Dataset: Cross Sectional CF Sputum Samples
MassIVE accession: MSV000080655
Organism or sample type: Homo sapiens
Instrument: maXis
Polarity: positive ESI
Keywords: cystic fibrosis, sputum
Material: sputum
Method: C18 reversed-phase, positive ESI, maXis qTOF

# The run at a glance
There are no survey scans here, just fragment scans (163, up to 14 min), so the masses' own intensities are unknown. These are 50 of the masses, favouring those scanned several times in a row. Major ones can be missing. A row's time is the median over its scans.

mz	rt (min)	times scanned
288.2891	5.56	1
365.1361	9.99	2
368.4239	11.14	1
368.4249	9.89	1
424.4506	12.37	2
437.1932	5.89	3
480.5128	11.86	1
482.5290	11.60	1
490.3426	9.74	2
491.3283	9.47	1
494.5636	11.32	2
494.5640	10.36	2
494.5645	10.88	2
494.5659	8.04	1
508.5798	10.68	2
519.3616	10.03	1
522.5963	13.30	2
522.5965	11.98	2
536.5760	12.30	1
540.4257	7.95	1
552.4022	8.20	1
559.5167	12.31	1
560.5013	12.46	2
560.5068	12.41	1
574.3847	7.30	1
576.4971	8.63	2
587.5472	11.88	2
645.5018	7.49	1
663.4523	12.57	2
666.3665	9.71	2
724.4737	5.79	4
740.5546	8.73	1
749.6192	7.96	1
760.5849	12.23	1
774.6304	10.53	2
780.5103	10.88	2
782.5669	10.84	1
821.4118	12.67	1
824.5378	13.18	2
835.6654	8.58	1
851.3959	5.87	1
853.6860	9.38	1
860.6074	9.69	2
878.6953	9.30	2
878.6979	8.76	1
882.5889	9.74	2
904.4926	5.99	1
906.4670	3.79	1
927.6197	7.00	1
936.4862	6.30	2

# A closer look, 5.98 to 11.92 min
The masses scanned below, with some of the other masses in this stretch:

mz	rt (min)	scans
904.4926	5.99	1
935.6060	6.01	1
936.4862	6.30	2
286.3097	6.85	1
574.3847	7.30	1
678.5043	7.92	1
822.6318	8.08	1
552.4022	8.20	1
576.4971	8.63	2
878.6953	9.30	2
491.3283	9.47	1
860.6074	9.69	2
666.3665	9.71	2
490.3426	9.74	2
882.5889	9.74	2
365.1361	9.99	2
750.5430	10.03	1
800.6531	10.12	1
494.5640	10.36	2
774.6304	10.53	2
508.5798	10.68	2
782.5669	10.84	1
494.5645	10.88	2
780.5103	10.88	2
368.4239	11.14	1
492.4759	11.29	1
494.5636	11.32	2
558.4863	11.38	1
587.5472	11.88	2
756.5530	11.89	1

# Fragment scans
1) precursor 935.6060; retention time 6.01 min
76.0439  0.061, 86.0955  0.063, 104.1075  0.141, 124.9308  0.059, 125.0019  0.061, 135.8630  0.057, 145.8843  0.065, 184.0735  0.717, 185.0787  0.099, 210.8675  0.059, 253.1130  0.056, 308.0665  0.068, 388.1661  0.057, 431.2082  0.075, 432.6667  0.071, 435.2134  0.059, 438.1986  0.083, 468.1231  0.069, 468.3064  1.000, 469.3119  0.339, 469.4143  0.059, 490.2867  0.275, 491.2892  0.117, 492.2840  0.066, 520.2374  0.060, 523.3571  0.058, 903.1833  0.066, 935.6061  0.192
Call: Tentatively the lipid LPC 14:0 (C22H46NO7P, [2M+H]+). This ion alone may not settle the call. (p = 0.59).
Peaks:
- 86.0955: C5H12N+
- 104.1075: C5H14NO+
- 468.3064: C22H47NO7P+
- 523.3571: C25H51N2O9+
- 935.6061: C44H93N2O14P2+ (precursor)

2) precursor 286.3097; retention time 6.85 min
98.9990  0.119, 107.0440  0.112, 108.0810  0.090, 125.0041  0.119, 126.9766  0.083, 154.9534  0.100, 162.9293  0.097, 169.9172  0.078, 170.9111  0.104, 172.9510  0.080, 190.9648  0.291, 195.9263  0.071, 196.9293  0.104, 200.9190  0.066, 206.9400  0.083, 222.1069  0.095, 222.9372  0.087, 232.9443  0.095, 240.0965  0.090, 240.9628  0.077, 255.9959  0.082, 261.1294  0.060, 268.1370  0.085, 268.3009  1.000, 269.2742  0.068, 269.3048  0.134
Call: Tentatively the lipid SPB 18:0;O (C18H39NO, [M+H]+). Much of the strong signal is not assigned to this ion.

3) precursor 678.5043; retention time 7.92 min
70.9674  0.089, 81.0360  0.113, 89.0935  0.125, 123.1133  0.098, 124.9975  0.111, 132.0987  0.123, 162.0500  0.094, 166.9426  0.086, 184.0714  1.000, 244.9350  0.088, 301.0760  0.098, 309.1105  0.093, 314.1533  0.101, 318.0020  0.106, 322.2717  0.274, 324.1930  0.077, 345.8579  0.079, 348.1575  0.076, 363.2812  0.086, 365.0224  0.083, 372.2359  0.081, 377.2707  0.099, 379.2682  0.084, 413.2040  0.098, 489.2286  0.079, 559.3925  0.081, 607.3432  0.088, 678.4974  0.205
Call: Level 3: PC 28:0 | C36H72NO8P | [M+H]+.
Peaks:
- 322.2717: C20H36NO2+
- 324.1930: C14H31NO5P+

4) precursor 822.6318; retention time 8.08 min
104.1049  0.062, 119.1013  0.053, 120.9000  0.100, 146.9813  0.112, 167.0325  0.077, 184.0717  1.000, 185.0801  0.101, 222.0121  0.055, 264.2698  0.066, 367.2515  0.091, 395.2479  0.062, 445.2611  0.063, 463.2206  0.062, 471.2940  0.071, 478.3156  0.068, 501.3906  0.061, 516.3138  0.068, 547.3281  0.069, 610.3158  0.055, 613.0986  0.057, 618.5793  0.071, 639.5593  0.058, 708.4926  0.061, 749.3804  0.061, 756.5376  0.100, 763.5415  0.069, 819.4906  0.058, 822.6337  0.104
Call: Tentative composition C48H89NO7P+. (p = 0.58).
Peaks:
- 185.0801: C9H13O4+
- 264.2698: C18H34N+
- 501.3906: C32H53O4+
- 618.5793: C40H76NO3+
- 708.4926: C40H71NO7P+
- 822.6337: C48H89NO7P+ (precursor)

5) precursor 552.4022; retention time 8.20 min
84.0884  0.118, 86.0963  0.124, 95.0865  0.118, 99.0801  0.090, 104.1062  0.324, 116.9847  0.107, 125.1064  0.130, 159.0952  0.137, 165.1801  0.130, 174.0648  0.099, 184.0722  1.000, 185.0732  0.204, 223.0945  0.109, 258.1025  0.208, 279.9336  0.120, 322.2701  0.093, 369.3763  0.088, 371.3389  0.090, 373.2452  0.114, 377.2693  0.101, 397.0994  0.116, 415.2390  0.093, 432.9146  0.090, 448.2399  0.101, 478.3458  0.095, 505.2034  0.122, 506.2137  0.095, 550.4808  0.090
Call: LPC 20:0, C28H58NO7P, [M+H]+; lysophosphatidylcholine by its class-specific fragments.
Peaks:
- 86.0963: C5H12N+
- 95.0865: C7H11+
- 99.0801: C6H11O+
- 104.1062: C5H14NO+

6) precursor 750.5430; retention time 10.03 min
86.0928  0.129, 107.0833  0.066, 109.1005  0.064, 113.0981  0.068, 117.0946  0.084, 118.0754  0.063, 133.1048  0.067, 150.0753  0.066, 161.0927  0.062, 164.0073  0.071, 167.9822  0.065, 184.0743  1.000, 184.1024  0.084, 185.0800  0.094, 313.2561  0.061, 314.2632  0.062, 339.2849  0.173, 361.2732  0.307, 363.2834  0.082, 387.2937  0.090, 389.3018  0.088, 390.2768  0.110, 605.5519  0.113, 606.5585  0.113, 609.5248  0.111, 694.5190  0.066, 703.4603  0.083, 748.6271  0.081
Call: Tentative composition C43H77NO7P+. (p = 0.75). Class: Glycerophospholipids.
Peaks:
- 109.1005: C8H13+
- 150.0753: C5H12NO4+
- 361.2732: C23H37O3+
- 605.5519: C39H73O4+
- 606.5585: C42H72NO+
- 609.5248: C41H69O3+
- 694.5190: C40H73NO6P+ (loss of C3H4O)

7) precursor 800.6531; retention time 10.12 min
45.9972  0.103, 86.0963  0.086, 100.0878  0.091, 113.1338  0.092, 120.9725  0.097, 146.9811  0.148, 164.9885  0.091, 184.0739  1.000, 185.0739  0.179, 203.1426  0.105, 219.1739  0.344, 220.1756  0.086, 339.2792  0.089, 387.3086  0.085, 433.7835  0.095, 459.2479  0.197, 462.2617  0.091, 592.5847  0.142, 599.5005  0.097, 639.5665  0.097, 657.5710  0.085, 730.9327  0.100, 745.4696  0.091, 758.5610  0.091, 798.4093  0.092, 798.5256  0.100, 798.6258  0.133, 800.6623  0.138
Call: Likely the lipid PC O-38:2 (C46H90NO7P, [M+H]+). (p = 0.75).
Peaks:
- 86.0963: C5H12N+
- 203.1426: C14H19O+
- 219.1739: C15H23O+
- 462.2617: C22H41NO7P+

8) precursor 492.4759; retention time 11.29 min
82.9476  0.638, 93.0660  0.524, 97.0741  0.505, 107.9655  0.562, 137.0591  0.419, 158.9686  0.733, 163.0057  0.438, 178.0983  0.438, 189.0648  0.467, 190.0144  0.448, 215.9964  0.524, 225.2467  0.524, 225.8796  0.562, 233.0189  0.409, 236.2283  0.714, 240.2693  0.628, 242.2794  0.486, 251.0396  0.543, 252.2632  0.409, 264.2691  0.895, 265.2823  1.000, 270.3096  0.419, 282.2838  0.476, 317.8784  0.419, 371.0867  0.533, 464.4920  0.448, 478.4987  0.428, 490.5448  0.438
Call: Cer 18:1;O2/14:0, C32H63NO3, [M+H-H2O]+; ceramide by its class-specific fragments. Double-bond positions are not determined.
Peaks:
- 137.0591: C8H9O2+
- 240.2693: C16H34N+
- 264.2691: C18H34N+

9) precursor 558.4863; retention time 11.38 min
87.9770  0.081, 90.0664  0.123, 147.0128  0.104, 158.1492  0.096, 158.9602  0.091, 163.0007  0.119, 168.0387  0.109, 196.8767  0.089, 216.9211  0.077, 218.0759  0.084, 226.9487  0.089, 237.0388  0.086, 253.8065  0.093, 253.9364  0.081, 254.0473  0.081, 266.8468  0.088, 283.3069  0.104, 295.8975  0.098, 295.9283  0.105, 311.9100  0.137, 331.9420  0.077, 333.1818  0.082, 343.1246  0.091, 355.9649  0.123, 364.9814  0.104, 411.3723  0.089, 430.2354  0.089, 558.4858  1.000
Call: Tentative composition C34H65NNaO3+. This ion alone may not settle the call.

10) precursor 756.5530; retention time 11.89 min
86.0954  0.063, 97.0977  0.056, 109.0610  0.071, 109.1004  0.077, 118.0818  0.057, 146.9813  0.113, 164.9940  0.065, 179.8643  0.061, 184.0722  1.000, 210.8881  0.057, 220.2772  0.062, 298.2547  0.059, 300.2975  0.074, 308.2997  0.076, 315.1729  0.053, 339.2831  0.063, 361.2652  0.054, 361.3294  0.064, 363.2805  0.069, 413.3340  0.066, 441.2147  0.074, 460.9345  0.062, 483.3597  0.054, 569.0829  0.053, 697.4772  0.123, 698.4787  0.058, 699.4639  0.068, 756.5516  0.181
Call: Likely formula C42H78NO8P ([M+H]+, ion C42H79NO8P+). (p = 0.84). Class: Glycerophospholipids.
Peaks:
- 86.0954: C5H12N+
- 109.1004: C8H13+
- 164.9940: C4H6O5P+
- 298.2547: C21H32N+
- 361.3294: C21H45O4+
- 483.3597: C28H52O4P+
- 697.4772: C39H70O8P+ (loss of C3H9N)
- 756.5516: C42H79NO8P+ (precursor)

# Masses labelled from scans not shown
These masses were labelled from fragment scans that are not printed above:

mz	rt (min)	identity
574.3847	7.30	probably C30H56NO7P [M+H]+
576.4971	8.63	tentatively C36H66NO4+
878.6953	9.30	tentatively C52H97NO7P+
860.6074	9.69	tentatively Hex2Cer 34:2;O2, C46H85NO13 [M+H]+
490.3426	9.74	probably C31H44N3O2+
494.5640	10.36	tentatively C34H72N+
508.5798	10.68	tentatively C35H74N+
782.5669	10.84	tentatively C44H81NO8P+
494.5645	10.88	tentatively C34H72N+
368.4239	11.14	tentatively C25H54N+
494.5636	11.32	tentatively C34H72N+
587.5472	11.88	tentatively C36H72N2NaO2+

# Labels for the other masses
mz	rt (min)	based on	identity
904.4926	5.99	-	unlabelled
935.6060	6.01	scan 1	tentatively LPC 14:0, C22H46NO7P [2M+H]+
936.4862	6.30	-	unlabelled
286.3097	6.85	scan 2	tentatively SPB 18:0;O, C18H39NO [M+H]+ (the spectrum may be mixed)
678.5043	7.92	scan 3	PC 28:0, C36H72NO8P [M+H]+
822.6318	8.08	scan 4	tentatively C48H89NO7P+
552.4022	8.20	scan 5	LPC 20:0, C28H58NO7P [M+H]+
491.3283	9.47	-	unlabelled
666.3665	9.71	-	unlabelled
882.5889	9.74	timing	probably [M+Na]+ of the molecule that gives 860.6074 (tentatively Hex2Cer 34:2;O2)
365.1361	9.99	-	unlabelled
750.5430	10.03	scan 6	tentatively C43H77NO7P+
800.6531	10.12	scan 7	likely PC O-38:2, C46H90NO7P [M+H]+
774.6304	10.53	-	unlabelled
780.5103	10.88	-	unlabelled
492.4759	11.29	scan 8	Cer 18:1;O2/14:0, C32H63NO3 [M+H-H2O]+
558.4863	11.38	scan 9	tentatively C34H65NNaO3+
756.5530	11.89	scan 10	probably C42H78NO8P [M+H]+

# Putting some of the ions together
- At 9.69 min, 2 masses probably come from one molecule, tentatively Hex2Cer 34:2;O2 (C46H85NO13): 860.6074 [M+H]+ and 882.5889 [M+Na]+.